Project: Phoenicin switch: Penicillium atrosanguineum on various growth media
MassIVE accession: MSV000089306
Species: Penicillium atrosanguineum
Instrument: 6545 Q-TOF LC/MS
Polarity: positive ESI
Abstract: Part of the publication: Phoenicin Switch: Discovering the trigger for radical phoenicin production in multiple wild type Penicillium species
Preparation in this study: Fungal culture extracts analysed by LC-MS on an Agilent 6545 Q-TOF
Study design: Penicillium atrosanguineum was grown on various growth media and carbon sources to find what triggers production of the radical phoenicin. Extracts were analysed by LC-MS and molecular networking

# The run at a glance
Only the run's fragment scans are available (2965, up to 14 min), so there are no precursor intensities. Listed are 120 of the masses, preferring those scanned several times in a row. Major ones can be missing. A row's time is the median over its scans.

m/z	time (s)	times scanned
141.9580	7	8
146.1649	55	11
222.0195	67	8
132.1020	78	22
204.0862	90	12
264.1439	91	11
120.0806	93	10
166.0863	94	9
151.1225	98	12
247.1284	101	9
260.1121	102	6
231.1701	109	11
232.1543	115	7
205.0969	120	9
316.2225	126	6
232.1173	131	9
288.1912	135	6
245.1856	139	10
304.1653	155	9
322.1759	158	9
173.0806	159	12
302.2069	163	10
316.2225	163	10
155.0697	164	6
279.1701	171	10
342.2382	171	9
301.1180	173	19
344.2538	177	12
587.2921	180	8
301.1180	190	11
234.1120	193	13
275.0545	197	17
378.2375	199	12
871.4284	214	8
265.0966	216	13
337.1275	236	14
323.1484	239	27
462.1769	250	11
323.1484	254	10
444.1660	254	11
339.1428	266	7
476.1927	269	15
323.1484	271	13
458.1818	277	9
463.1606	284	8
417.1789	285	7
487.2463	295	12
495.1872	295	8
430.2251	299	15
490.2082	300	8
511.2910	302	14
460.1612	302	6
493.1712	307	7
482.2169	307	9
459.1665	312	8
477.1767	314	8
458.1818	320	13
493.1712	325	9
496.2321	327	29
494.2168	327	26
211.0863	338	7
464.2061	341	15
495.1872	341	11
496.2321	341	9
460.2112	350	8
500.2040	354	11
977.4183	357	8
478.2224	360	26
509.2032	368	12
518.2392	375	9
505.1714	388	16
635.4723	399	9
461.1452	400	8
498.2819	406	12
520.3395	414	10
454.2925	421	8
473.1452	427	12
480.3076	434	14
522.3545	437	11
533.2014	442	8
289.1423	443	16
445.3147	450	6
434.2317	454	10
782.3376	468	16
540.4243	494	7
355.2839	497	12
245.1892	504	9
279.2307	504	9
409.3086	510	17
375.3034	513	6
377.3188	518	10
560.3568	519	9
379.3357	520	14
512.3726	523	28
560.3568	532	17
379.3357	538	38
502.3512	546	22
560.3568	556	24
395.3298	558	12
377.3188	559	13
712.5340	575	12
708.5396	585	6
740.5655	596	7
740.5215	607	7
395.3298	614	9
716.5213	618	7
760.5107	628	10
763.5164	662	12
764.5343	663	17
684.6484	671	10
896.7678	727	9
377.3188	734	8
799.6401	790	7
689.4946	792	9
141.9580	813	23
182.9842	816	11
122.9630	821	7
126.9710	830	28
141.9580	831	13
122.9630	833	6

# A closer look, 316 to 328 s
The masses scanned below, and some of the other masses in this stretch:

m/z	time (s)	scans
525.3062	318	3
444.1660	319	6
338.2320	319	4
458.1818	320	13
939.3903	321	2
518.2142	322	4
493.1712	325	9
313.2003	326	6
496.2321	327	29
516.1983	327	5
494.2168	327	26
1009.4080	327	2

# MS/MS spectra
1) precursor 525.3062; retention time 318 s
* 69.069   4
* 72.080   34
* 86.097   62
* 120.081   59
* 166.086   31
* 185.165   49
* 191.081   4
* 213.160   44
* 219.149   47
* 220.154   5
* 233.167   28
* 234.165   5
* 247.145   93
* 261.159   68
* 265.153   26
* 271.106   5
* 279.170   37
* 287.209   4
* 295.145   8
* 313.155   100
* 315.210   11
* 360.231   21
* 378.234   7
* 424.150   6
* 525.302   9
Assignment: C29H41N4O5+; most likely C29H40N4O5 as [M+H]+. No structure assigned. Confidence 0.96. Likely class: Polypeptides.
Peak assignments:
  69.069: C5H9+
  72.080: C4H10N+
  86.097: C5H12N+
  120.081: C8H10N+
  166.086: C9H12NO2+
  185.165: C10H21N2O+
  191.081: C10H11N2O2+
  213.160: C11H21N2O2+
  219.149: C13H19N2O+
  247.145: C14H19N2O2+
  261.159: C15H21N2O2+
  265.153: C14H21N2O3+
  279.170: C15H23N2O3+
  295.145: C18H19N2O2+
  313.155: C18H21N2O3+
  315.210: C24H27+
  360.231: C25H30NO+ (C4H11N3O4 lost)
  525.302: precursor

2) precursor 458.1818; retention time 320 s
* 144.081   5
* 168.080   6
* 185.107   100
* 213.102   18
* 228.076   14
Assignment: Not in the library, but it fragments like BRD-K35234321-001-01-9 (CC1C(=O)N2c3ccccc3C3(O)CC4C(=O)NC(C)(c5nc6ccccc6c(=O)n54)N1C23) offset by +14.0157 = +CH2. Ion C25H24N5O4+, neutral C25H23N5O4. Likely change: one more CH2 (methylated form or homolog). The formula is firmer than the structure.
Peak assignments:
  144.081: C10H10N+
  168.080: C12H10N+
  185.107: C12H13N2+
  213.102: C13H13N2O+
  228.076: C12H10N3O2+

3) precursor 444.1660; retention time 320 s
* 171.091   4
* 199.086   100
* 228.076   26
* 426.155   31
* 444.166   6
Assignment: Composition C24H22N5O4+; not identified further. Confidence 1.00. Likely class: Diazanaphthalenes.
Peak assignments:
  171.091: C11H11N2+
  199.086: C12H11N2O+
  228.076: C12H10N3O2+
  426.155: C24H20N5O3+ (H2O lost)
  444.166: precursor

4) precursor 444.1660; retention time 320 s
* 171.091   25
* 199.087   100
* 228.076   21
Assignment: Composition C24H22N5O4+; not identified further. Confidence 1.00.
Peak assignments:
  171.091: C11H11N2+
  199.087: C12H11N2O+
  228.076: C12H10N3O2+

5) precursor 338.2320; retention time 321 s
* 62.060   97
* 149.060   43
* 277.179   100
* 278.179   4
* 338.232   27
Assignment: Composition C19H32NO4+; not identified further. Confidence 0.97.
Peak assignments:
  62.060: C2H8NO+
  149.060: C9H9O2+ (C10H23NO2 lost)
  277.179: C17H25O3+ (C2H7NO lost)
  338.232: precursor

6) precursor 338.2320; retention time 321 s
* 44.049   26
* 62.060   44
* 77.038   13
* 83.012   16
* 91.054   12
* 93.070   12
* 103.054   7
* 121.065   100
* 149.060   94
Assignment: Composition C19H32NO4+; not identified further. Confidence 0.99.
Peak assignments:
  44.049: C2H6N+
  62.060: C2H8NO+
  77.038: C6H5+
  83.012: C4H3O2+
  91.054: C7H7+
  93.070: C7H9+
  103.054: C8H7+
  121.065: C8H9O+
  149.060: C9H9O2+ (C10H23NO2 lost)

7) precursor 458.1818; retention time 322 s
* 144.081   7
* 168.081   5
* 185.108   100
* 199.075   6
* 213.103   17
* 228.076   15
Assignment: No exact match. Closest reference: BRD-K35234321-001-01-9, CC1C(=O)N2c3ccccc3C3(O)CC4C(=O)NC(C)(c5nc6ccccc6c(=O)n54)N1C23 ([M+H]+ 444.1666), shifted by +14.0157 (+CH2). That gives C25H23N5O4 ([M+H]+). Likely change: one more CH2 (methylated form or homolog). The link is tentative.
Peak assignments:
  144.081: C10H10N+
  168.081: C12H10N+
  185.108: C12H13N2+
  213.103: C13H13N2O+
  228.076: C12H10N3O2+

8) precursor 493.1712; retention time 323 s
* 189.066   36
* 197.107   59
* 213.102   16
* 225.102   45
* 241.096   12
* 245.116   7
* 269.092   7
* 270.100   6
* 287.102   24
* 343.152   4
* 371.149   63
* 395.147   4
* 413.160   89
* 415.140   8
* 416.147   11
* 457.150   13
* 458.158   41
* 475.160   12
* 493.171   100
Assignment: C25H25N4O7+; most likely C25H24N4O7 as [M+H]+. No structure assigned. Confidence 0.99.
Peak assignments:
  189.066: C10H9N2O2+
  197.107: C13H13N2+
  213.102: C13H13N2O+
  225.102: C14H13N2O+
  241.096: C14H13N2O2+
  269.092: C15H13N2O3+
  287.102: C15H15N2O4+
  415.140: C23H19N4O4+ (C2H6O3 lost)
  457.150: C25H21N4O5+ (2 H2O lost)
  458.158: C25H22N4O5+•
  475.160: C25H23N4O6+ (H2O lost)
  493.171: precursor

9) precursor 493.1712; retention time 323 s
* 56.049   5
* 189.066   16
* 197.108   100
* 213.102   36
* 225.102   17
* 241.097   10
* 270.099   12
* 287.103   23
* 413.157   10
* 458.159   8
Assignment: C25H25N4O7+; most likely C25H24N4O7 as [M+H]+. No structure assigned. Confidence 0.96. Likely class: Carboxylic acids and derivatives.
Structure candidates for C25H24N4O7 [M+H]+, most likely first:
  13% CC(=O)OC1(CC(C(=O)O)n2cnc3ccccc3c2=O)c2ccccc2N2C(=O)C(C)(C)N(O)C21 (in silico)
  5% CC(=O)ON1C2N(C(=O)C1(C)C)c1ccccc1C2(O)CC(C(=O)O)n1cnc2ccccc2c1=O (in silico)
  82% something else
Peak assignments:
  56.049: C3H6N+
  189.066: C10H9N2O2+
  197.108: C13H13N2+
  213.102: C13H13N2O+
  225.102: C14H13N2O+
  241.097: C14H13N2O2+
  270.099: C15H14N2O3+•
  287.103: C15H15N2O4+

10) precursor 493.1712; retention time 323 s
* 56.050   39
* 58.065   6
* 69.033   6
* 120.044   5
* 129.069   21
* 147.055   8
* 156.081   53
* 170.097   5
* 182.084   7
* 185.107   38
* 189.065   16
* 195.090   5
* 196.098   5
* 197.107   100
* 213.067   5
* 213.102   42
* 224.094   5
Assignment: Composition C25H25N4O7+; not identified further. Confidence 0.92.
Peak assignments:
  56.050: C3H6N+
  58.065: C3H8N+
  69.033: C4H5O+
  120.044: C7H6NO+
  129.069: C10H9+
  147.055: C8H7N2O+
  156.081: C11H10N+
  185.107: C12H13N2+
  189.065: C10H9N2O2+
  197.107: C13H13N2+
  213.102: C13H13N2O+

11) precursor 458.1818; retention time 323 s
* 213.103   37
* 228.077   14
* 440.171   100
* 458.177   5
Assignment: Composition C25H24N5O4+; not identified further. Confidence 1.00. Likely class: Diazanaphthalenes.
Peak assignments:
  213.103: C13H13N2O+
  228.077: C12H10N3O2+
  440.171: C25H22N5O3+ (H2O lost)
  458.177: precursor

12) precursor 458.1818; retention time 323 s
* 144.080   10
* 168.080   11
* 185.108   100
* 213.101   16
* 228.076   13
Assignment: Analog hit: BRD-K35234321-001-01-9 | CC1C(=O)N2c3ccccc3C3(O)CC4C(=O)NC(C)(c5nc6ccccc6c(=O)n54)N1C23 | [M+H]+ | delta +14.0157 | +CH2. That gives C25H23N5O4 ([M+H]+). Reads as one more CH2 (methylated form or homolog). Treat the relationship as a lead only.
Peak assignments:
  144.080: C10H10N+
  168.080: C12H10N+
  185.108: C12H13N2+
  213.101: C13H13N2O+
  228.076: C12H10N3O2+

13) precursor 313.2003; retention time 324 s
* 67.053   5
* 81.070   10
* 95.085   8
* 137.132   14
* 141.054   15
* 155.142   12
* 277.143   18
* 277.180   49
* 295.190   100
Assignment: C17H29O5+; most likely C17H28O5 as [M+H]+. No structure assigned. Confidence 0.97. Likely class: Fatty Acyls.
Structure candidates for C17H28O5 [M+H]+, most likely first:
  18% CCCCCCCC(O)CC(O)Cc1cc(O)c(C)c(=O)o1
  82% something else
Peak assignments:
  67.053: C5H7+
  81.070: C6H9+
  95.085: C7H11+
  137.132: C10H17+ (C7H12O5 lost)
  141.054: C7H9O3+ (C10H20O2 lost)
  155.142: C10H19O+ (C7H10O4 lost)
  277.180: C17H25O3+ (2 H2O lost)
  295.190: C17H27O4+ (H2O lost)

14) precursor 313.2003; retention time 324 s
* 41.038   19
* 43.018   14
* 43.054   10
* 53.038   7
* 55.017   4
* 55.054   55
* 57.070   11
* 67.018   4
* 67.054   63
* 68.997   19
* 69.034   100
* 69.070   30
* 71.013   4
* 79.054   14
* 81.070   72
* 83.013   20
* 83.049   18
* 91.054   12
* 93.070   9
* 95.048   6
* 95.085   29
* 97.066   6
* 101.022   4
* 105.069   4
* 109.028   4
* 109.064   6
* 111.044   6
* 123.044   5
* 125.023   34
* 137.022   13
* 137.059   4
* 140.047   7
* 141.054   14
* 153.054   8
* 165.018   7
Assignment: C17H29O5+; most likely C17H28O5 as [M+H]+. No structure assigned. Confidence 0.96.
Peak assignments:
  41.038: C3H5+
  43.018: C2H3O+
  43.054: C3H7+
  53.038: C4H5+
  55.017: C3H3O+
  55.054: C4H7+
  57.070: C4H9+
  67.018: C4H3O+
  67.054: C5H7+
  68.997: C3HO2+
  69.034: C4H5O+
  69.070: C5H9+
  71.013: C3H3O2+
  79.054: C6H7+
  81.070: C6H9+
  83.013: C4H3O2+
  83.049: C5H7O+
  91.054: C7H7+
  93.070: C7H9+
  95.085: C7H11+
  105.069: C8H9+
  109.028: C6H5O2+
  109.064: C7H9O+
  111.044: C6H7O2+
  123.044: C7H7O2+ (C10H22O3 lost)
  125.023: C6H5O3+ (C11H24O2 lost)
  137.059: C8H9O2+ (C9H20O3 lost)
  141.054: C7H9O3+ (C10H20O2 lost)
  153.054: C8H9O3+ (C9H20O2 lost)

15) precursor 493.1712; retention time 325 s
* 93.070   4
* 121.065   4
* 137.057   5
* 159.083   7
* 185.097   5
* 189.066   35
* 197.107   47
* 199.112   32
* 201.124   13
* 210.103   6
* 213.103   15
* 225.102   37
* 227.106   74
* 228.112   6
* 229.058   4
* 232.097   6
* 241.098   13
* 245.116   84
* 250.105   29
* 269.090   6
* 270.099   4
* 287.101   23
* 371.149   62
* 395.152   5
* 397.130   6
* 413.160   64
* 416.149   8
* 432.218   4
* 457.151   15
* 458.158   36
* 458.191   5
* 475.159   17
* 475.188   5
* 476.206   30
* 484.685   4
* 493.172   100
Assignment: C25H25N4O7+; most likely C25H24N4O7 as [M+H]+. No structure assigned. Confidence 0.96.
Peak assignments:
  93.070: C7H9+
  121.065: C8H9O+
  189.066: C10H9N2O2+
  197.107: C13H13N2+
  199.112: C14H15O+
  213.103: C13H13N2O+
  225.102: C14H13N2O+
  227.106: C15H15O2+
  232.097: C13H14NO3+
  241.098: C14H13N2O2+
  245.116: C15H17O3+
  287.101: C15H15N2O4+
  397.130: C23H17N4O3+
  457.151: C25H21N4O5+ (2 H2O lost)
  458.158: C25H22N4O5+•
  475.159: C25H23N4O6+ (H2O lost)
  493.172: precursor

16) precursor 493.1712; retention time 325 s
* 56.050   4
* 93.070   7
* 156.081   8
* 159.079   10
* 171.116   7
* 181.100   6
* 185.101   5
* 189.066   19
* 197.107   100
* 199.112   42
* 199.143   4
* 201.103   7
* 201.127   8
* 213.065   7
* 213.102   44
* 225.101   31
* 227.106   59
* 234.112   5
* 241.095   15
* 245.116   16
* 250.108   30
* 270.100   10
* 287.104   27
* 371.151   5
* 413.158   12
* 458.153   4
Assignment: C25H25N4O7+; most likely C25H24N4O7 as [M+H]+. No structure assigned. Confidence 0.95. Likely class: Carboxylic acids and derivatives.
Peak assignments:
  56.050: C3H6N+
  93.070: C7H9+
  156.081: C11H10N+
  171.116: C13H15+
  181.100: C14H13+
  189.066: C10H9N2O2+
  197.107: C13H13N2+
  199.112: C14H15O+
  201.127: C14H17O+
  213.065: C12H9N2O2+
  213.102: C13H13N2O+
  225.101: C14H13N2O+
  227.106: C15H15O2+
  234.112: C13H16NO3+
  241.095: C11H15NO5+•
  250.108: C13H16NO4+
  270.100: C15H14N2O3+•
  287.104: C18H13N3O+•

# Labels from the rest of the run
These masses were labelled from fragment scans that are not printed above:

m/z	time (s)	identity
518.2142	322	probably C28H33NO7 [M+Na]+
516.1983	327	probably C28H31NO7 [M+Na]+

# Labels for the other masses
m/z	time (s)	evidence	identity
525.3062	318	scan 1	probably C29H40N4O5 [M+H]+
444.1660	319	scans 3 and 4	C24H22N5O4+
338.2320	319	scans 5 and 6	C19H32NO4+
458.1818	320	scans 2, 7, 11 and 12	probably C25H23N5O4 [M+H]+
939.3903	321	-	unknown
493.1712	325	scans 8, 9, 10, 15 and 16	probably C25H24N4O7 [M+H]+
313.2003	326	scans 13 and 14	probably C17H28O5 [M+H]+
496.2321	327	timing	probably [M+H]+ of the molecule that gives 518.2142 (C28H33NO7)
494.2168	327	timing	probably [M+H]+ of the molecule that gives 516.1983 (C28H31NO7)
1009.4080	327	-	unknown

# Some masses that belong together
- At 322 s, 2 masses probably come from one molecule, C28H33NO7: 518.2142 [M+Na]+ and 496.2321 [M+H]+.
- At 327 s, 2 masses probably come from one molecule, C28H31NO7: 516.1983 [M+Na]+ and 494.2168 [M+H]+.